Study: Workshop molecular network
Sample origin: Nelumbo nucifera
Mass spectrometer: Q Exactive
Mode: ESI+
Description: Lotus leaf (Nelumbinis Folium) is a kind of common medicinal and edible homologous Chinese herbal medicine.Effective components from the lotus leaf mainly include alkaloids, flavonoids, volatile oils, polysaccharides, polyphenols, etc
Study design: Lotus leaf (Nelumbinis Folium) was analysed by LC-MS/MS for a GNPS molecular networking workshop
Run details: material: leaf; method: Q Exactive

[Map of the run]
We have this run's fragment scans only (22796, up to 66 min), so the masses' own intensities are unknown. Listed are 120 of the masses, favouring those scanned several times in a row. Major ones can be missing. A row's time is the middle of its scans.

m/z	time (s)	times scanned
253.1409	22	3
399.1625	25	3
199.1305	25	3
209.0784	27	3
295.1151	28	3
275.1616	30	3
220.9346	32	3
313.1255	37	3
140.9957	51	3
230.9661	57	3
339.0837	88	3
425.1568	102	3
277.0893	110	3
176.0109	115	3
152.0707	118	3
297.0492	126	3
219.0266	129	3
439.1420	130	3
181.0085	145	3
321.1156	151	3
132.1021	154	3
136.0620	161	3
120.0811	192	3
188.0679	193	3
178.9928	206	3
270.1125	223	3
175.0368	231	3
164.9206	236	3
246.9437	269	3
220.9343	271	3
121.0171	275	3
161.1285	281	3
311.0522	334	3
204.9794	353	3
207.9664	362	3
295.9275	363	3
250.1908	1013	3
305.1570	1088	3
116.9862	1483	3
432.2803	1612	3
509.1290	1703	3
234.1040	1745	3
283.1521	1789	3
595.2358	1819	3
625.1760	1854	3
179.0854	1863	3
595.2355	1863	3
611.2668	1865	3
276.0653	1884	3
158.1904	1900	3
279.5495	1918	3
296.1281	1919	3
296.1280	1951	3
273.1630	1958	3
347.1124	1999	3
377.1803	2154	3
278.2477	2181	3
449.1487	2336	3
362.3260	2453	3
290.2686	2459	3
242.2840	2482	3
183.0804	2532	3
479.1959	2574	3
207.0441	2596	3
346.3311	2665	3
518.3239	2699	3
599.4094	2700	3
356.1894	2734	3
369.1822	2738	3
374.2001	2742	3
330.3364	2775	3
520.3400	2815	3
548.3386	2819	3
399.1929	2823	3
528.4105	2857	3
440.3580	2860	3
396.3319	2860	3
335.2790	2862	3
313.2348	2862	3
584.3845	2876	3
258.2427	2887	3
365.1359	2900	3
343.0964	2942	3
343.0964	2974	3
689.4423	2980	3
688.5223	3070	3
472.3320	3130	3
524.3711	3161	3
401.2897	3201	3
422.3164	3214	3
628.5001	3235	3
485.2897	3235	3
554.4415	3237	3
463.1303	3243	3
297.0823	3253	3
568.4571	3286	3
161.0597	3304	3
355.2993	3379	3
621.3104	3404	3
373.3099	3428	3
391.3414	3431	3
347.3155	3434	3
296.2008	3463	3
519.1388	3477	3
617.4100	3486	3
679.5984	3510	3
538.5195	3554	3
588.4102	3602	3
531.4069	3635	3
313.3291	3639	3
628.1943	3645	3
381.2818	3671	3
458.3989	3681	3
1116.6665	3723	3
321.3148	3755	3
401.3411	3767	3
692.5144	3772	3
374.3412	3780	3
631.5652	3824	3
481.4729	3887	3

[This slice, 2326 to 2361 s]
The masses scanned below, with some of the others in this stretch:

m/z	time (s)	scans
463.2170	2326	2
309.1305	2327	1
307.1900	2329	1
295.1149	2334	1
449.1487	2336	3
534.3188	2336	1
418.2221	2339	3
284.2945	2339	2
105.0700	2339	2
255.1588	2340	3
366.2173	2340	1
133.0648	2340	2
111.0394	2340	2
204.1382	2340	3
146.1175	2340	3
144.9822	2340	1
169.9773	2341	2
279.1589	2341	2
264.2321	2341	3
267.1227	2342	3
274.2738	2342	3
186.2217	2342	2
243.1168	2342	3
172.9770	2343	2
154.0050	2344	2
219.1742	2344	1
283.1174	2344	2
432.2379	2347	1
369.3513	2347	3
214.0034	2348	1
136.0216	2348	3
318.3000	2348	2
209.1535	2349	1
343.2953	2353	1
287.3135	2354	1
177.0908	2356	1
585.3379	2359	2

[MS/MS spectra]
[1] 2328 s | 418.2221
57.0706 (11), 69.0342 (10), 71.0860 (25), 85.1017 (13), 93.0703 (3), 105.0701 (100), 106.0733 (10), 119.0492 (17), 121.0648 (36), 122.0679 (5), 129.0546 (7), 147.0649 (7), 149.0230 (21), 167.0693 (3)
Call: Best ion formula, uncertain: C23H32NO6+. Confidence 0.67.
Fragment ions: m/z 57.0706 C4H9+ | m/z 69.0342 C4H5O+ | m/z 71.0860 C5H11+ | m/z 85.1017 C6H13+ | m/z 105.0701 C8H9+ | m/z 119.0492 C8H7O+ | m/z 121.0648 C8H9O+ | m/z 129.0546 C6H9O3+ | m/z 147.0649 C6H11O4+ | m/z 149.0230 C8H5O3+

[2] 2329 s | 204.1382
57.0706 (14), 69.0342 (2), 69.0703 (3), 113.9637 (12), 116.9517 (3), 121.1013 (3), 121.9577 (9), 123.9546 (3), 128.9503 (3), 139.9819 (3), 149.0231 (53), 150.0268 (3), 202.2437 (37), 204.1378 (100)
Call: Best ion formula, uncertain: C13H18NO+. The call may need more than this one scan.

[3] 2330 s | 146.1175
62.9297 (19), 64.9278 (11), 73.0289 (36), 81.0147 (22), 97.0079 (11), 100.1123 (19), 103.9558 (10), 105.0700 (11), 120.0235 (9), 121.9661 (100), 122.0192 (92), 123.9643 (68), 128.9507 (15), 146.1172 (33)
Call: Best ion formula, uncertain: C7H16NO2+. Some main peaks are unassigned, so the spectrum may be mixed.

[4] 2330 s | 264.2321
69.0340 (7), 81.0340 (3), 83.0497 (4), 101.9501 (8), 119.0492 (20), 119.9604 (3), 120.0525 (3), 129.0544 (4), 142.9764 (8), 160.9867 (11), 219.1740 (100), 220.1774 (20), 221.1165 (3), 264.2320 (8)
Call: Ion formula C17H30NO+; adduct and structure open. Confidence 0.97.
Fragment ions: m/z 69.0340 C4H5O+ | m/z 83.0497 C5H7O+ | m/z 119.0492 C8H7O+ | m/z 219.1740 C15H23O+ loss of C2H7N | m/z 264.2320 C17H30NO+ (precursor)

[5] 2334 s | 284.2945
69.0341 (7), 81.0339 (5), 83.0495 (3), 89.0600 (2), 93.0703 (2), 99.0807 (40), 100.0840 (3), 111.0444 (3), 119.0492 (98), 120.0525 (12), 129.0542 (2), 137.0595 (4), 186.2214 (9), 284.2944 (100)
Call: Ion formula C18H38NO+; adduct and structure open.

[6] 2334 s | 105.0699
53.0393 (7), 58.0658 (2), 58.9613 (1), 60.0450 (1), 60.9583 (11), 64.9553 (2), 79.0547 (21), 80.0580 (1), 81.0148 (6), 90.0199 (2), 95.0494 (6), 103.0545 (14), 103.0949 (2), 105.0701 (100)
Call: Ion formula C8H9+; adduct and structure open.

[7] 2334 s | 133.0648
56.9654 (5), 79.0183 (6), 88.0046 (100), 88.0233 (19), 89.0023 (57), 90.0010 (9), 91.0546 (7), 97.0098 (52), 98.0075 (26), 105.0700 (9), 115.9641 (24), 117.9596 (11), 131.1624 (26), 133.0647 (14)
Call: Best ion formula, uncertain: C9H9O+. The call may need more than this one scan. Some main peaks are unassigned, so the spectrum may be mixed.

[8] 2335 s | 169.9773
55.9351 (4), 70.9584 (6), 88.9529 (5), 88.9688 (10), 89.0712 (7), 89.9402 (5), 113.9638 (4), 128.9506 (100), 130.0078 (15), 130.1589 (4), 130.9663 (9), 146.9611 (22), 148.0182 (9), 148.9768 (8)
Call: Reads as inorganic or metal-containing ion. Confidence 0.80.

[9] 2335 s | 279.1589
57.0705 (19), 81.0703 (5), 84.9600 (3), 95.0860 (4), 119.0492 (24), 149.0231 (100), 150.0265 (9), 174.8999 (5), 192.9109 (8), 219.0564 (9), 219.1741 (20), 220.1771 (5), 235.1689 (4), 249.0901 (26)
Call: Likely formula C16H22O4 ([M+H]+, ion C16H23O4+). Confidence 0.95. Likely class: Benzene and substituted derivatives.
Fragment ions: m/z 57.0705 C4H9+ | m/z 81.0703 C6H9+ | m/z 95.0860 C7H11+ | m/z 119.0492 C8H7O+ | m/z 149.0231 C8H5O3+ | m/z 235.1689 C15H23O2+ loss of CO2
Candidates for C16H22O4 [M+H]+, with the chance of each: Dibutyl phthalate, CCCCOC(=O)c1ccccc1C(=O)OCCCC: 0.18 | Diisobutyl phthalate, CC(C)COC(=O)c1ccccc1C(=O)OCC(C)C: 0.06 | MEHP, CCCCC(CC)COC(=O)c1ccccc1C(=O)O: 0.03 | not listed: 0.73

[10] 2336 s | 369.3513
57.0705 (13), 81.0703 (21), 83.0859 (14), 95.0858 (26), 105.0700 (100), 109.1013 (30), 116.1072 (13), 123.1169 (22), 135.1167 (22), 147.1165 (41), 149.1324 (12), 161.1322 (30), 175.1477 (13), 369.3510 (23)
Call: Ion formula C27H45+; adduct and structure open. Confidence 1.00. Likely class: Steroids and steroid derivatives.
Fragment ions: m/z 57.0705 C4H9+ | m/z 81.0703 C6H9+ | m/z 83.0859 C6H11+ | m/z 95.0858 C7H11+ | m/z 105.0700 C8H9+ | m/z 109.1013 C8H13+ | m/z 123.1169 C9H15+ | m/z 135.1167 C10H15+ | m/z 147.1165 C11H15+ | m/z 149.1324 C11H17+ | m/z 161.1322 C12H17+ | m/z 175.1477 C13H19+ | m/z 369.3510 C27H45+ (precursor)

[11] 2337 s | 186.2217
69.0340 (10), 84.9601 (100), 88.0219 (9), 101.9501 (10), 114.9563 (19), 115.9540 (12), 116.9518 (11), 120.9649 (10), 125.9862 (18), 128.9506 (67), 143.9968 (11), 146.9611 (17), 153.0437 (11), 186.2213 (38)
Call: Reads as inorganic or metal-containing ion. Confidence 0.80.

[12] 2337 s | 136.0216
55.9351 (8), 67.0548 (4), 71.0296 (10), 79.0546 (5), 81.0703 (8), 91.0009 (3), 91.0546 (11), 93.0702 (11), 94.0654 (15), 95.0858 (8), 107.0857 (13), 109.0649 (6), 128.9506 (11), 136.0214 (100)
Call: Best ion formula, uncertain: C7H6NS+. The call may need more than this one scan.

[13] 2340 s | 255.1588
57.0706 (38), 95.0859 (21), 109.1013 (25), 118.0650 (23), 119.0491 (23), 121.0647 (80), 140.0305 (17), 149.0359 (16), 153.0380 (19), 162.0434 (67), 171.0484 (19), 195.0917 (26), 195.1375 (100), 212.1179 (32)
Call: Likely formula C14H22O4 ([M+H]+, ion C14H23O4+). Confidence 0.79.
Fragment ions: m/z 57.0706 C4H9+ | m/z 95.0859 C7H11+ | m/z 109.1013 C8H13+ | m/z 119.0491 C8H7O+ | m/z 121.0647 C8H9O+ | m/z 195.1375 C12H19O2+ loss of C2H4O2

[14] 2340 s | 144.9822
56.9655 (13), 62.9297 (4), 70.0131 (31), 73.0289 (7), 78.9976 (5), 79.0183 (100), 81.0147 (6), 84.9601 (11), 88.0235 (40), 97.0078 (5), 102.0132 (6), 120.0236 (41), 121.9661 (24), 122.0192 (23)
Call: Losses from the precursor: C2H4O2 to 84.9601.

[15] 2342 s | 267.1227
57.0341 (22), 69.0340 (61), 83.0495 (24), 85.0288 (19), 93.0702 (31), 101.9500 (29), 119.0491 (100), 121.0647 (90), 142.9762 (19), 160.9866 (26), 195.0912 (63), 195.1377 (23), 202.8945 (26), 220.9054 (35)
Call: Likely formula C14H18O5 ([M+H]+, ion C14H19O5+). Confidence 0.81.
Fragment ions: m/z 57.0341 C3H5O+ | m/z 69.0340 C4H5O+ | m/z 83.0495 C5H7O+ | m/z 85.0288 C4H5O2+ | m/z 93.0702 C7H9+ | m/z 119.0491 C8H7O+ | m/z 121.0647 C8H9O+ | m/z 195.1377 C12H19O2+ loss of C2O3

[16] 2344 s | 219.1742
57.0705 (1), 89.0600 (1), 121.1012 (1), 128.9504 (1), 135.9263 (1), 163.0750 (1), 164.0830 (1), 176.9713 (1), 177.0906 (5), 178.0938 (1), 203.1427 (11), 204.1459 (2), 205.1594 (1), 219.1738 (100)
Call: Ion formula C15H23O+; adduct and structure open. Confidence 0.94.
Fragment ions: m/z 57.0705 C4H9+ | m/z 121.1012 C9H13+ loss of C6H10O | m/z 203.1427 C14H19O+ loss of CH4 | m/z 205.1594 C14H21O+ loss of CH2 | m/z 219.1738 C15H23O+ (precursor)
Candidates for C15H22O [M+H]+, with the chance of each: 3,4,4a,8,8-pentamethyl-6,7-dihydro-5H-naphthalen-2-one, CC1=C(C)C2(C)CCCC(C)(C)C2=CC1=O: 0.05 | 2,2,3,4,5,6,7-heptamethyl-4H-1-benzofuran, CC1=C2OC(C)(C)C(C)=C2C(C)C(C)=C1C: 0.04 | Tumerone, CC(C)=CC(=O)CC(C)C1=CC=C(C)CC1: 0.03 | not listed: 0.88

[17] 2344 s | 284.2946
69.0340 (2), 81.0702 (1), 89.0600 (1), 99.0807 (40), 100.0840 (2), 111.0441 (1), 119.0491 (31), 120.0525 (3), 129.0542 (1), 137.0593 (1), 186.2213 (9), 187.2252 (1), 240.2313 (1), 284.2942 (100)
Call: Likely formula C18H37NO ([M+H]+, ion C18H38NO+). Confidence 0.83.
Fragment ions: m/z 69.0340 C4H5O+ | m/z 99.0807 C6H11O+ | m/z 186.2213 C12H28N+ loss of C6H10O | m/z 284.2942 C18H38NO+ (precursor)

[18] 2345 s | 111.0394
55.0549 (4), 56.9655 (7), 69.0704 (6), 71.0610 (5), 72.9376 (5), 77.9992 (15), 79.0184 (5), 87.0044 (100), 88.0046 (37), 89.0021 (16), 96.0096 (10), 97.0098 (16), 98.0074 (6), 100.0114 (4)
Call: Unassigned.

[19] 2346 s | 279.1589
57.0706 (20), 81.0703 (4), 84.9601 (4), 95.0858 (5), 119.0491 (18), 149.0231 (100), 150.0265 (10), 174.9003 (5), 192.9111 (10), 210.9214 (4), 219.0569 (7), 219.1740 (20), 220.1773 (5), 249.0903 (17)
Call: Tentatively Dibutyl phthalate, CCCCOC(=O)c1ccccc1C(=O)OCCCC or a related isomer (C16H22O4, [M+H]+). Confidence 0.55. Likely class: Benzene and substituted derivatives.
Fragment ions: m/z 57.0706 C4H9+ | m/z 95.0858 C7H11+ | m/z 119.0491 C8H7O+ | m/z 149.0231 C8H5O3+
Candidates for C16H22O4 [M+H]+, with the chance of each: Dibutyl phthalate, CCCCOC(=O)c1ccccc1C(=O)OCCCC: 0.11 | Octyl hydrogen phthalate, CCCCCCCCOC(=O)c1ccccc1C(=O)O: 0.09 | MEHP, CCCCC(CC)COC(=O)c1ccccc1C(=O)O: 0.04 | Diisobutyl phthalate, CC(C)COC(=O)c1ccccc1C(=O)OCC(C)C: 0.04 | not listed: 0.72

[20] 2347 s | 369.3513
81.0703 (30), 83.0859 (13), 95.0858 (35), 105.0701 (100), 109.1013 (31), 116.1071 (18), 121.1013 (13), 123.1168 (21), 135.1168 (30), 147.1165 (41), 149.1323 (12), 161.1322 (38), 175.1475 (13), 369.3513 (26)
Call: Ion formula C27H45+; adduct and structure open. Confidence 1.00. Likely class: Steroids and steroid derivatives.
Fragment ions: m/z 81.0703 C6H9+ | m/z 83.0859 C6H11+ | m/z 95.0858 C7H11+ | m/z 105.0701 C8H9+ | m/z 109.1013 C8H13+ | m/z 121.1013 C9H13+ | m/z 123.1168 C9H15+ | m/z 135.1168 C10H15+ | m/z 147.1165 C11H15+ | m/z 149.1323 C11H17+ | m/z 161.1322 C12H17+ | m/z 175.1475 C13H19+ | m/z 369.3513 C27H45+ (precursor)

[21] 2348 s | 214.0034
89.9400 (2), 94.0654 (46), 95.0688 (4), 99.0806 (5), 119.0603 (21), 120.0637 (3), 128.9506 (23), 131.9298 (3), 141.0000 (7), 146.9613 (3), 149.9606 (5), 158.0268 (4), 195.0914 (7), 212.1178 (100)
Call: Not annotated.

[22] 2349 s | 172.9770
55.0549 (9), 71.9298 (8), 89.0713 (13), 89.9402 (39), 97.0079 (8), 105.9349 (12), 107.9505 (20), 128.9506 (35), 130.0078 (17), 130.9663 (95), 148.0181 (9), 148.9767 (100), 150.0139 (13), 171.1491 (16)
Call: Reads as inorganic or metal-containing ion. Confidence 0.80.

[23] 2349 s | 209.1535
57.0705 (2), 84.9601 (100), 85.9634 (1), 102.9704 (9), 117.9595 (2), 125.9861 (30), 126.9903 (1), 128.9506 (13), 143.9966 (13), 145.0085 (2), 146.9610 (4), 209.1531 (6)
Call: Best ion formula, uncertain: C13H21O2+. The call may need more than this one scan. Some main peaks are unassigned, so the spectrum may be mixed.

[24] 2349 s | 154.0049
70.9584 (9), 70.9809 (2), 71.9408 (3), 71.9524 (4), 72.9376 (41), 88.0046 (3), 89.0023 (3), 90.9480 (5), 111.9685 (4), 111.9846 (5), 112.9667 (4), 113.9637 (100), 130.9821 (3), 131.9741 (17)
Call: Reads as inorganic or metal-containing ion. Confidence 0.80.

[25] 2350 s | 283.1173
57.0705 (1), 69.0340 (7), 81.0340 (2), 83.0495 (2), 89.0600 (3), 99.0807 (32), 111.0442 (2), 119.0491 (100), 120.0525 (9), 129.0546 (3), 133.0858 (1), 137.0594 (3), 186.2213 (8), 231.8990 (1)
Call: Formula C14H18O6 ([M+H]+), rings plus double bonds: 6. No structure assigned.
Fragment ions: m/z 69.0340 C4H5O+ | m/z 99.0807 C6H11O+ | m/z 119.0491 C8H7O+

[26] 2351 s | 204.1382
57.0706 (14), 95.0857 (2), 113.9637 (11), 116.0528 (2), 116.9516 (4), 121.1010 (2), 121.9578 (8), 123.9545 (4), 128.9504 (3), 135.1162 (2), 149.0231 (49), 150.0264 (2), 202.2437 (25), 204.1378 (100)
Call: Best ion formula, uncertain: C13H18NO+.

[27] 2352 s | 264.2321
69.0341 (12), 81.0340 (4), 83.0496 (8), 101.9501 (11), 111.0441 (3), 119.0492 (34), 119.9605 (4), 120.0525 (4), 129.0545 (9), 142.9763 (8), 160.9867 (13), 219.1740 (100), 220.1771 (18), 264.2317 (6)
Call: Ion formula C17H30NO+; adduct and structure open. Confidence 0.97.
Fragment ions: m/z 69.0341 C4H5O+ | m/z 83.0496 C5H7O+ | m/z 119.0492 C8H7O+ | m/z 219.1740 C15H23O+ loss of C2H7N | m/z 264.2317 C17H30NO+ (precursor)

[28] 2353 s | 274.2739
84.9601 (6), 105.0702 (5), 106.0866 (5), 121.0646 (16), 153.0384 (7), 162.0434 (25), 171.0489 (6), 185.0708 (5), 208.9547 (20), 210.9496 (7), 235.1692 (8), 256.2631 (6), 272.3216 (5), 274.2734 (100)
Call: Ion formula C16H36NO2+; adduct and structure open.

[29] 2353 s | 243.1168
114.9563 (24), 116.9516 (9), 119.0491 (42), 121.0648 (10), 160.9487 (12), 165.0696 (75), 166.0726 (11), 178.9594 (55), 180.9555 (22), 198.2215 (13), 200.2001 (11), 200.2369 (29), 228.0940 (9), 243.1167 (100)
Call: Best ion formula, uncertain: C19H15+. The call may need more than this one scan. Some main peaks are unassigned, so the spectrum may be mixed.

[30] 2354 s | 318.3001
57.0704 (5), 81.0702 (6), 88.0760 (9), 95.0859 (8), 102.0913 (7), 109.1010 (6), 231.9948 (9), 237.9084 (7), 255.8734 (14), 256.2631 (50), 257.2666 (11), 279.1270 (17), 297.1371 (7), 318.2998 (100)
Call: Ion formula C18H40NO3+; adduct and structure open. Confidence 0.97.
Fragment ions: m/z 57.0704 C4H9+ | m/z 81.0702 C6H9+ | m/z 88.0760 C4H10NO+ | m/z 95.0859 C7H11+ | m/z 102.0913 C5H12NO+ | m/z 109.1010 C8H13+ | m/z 256.2631 C16H34NO+ loss of C2H6O2 | m/z 318.2998 C18H40NO3+ (precursor)

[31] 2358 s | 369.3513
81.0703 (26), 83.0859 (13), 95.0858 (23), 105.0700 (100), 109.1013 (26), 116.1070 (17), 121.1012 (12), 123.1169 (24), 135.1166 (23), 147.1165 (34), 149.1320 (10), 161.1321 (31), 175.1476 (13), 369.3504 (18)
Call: Ion formula C27H45+; adduct and structure open. Confidence 1.00. Likely class: Steroids and steroid derivatives.
Fragment ions: m/z 81.0703 C6H9+ | m/z 83.0859 C6H11+ | m/z 95.0858 C7H11+ | m/z 105.0700 C8H9+ | m/z 109.1013 C8H13+ | m/z 121.1012 C9H13+ | m/z 123.1169 C9H15+ | m/z 135.1166 C10H15+ | m/z 147.1165 C11H15+ | m/z 149.1320 C11H17+ | m/z 161.1321 C12H17+ | m/z 175.1476 C13H19+ | m/z 369.3504 C27H45+ (precursor)

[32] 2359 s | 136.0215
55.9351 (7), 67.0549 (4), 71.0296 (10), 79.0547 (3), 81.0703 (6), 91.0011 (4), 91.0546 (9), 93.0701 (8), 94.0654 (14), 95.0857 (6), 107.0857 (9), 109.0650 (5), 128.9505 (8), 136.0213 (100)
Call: Best ion formula, uncertain: C7H6NS+. The call may need more than this one scan.

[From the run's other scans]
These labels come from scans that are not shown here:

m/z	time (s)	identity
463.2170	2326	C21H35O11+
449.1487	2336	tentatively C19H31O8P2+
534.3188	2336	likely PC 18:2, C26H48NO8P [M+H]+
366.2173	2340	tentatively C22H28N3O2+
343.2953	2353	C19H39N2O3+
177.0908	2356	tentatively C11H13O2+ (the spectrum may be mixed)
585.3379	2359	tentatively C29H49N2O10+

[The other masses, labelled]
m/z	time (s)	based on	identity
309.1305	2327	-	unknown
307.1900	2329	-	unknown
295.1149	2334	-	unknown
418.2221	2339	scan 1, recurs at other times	tentatively C23H32NO6+ (perhaps background, or a peak's tail)
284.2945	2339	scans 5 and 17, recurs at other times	probably C18H37NO [M+H]+ (perhaps background, or a peak's tail)
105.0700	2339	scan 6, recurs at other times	probably C8H9+ (perhaps background, or a peak's tail)
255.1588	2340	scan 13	probably C14H22O4 [M+H]+
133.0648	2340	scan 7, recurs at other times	tentatively C9H9O+ (the spectrum may be mixed) (perhaps background, or a peak's tail)
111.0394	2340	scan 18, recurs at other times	unknown (perhaps background, or a peak's tail)
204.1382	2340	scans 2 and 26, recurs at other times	tentatively C13H18NO+ (perhaps background, or a peak's tail)
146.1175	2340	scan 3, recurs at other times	tentatively C7H16NO2+ (the spectrum may be mixed) (perhaps background, or a peak's tail)
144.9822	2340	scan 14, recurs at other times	unknown (perhaps background, or a peak's tail)
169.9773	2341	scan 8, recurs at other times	probably an inorganic or metal-containing ion (perhaps background, or a peak's tail)
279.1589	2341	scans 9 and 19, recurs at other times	tentatively Dibutyl phthalate or an isomer, C16H22O4 [M+H]+, usually a lab contaminant (perhaps background, or a peak's tail)
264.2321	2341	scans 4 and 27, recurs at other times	C17H30NO+ (perhaps background, or a peak's tail)
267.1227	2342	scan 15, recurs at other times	probably C14H18O5 [M+H]+ (perhaps background, or a peak's tail)
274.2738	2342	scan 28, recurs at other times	probably C16H36NO2+ (perhaps background, or a peak's tail)
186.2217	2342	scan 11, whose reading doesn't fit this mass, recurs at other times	unknown (perhaps background, or a peak's tail)
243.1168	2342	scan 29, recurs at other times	tentatively C19H15+ (the spectrum may be mixed) (perhaps background, or a peak's tail)
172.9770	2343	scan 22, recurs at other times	probably an inorganic or metal-containing ion (perhaps background, or a peak's tail)
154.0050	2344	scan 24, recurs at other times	probably an inorganic or metal-containing ion (perhaps background, or a peak's tail)
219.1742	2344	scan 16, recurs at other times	C15H23O+ (perhaps background, or a peak's tail)
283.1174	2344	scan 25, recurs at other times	probably C14H18O6 [M+H]+ (perhaps background, or a peak's tail)
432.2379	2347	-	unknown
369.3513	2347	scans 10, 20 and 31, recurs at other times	C27H45+ (perhaps background, or a peak's tail)
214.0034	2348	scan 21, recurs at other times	unknown (perhaps background, or a peak's tail)
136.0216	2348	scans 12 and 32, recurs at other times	tentatively C7H6NS+ (perhaps background, or a peak's tail)
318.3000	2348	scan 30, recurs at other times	C18H40NO3+ (perhaps background, or a peak's tail)
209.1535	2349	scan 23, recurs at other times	tentatively C13H21O2+ (the spectrum may be mixed) (perhaps background, or a peak's tail)
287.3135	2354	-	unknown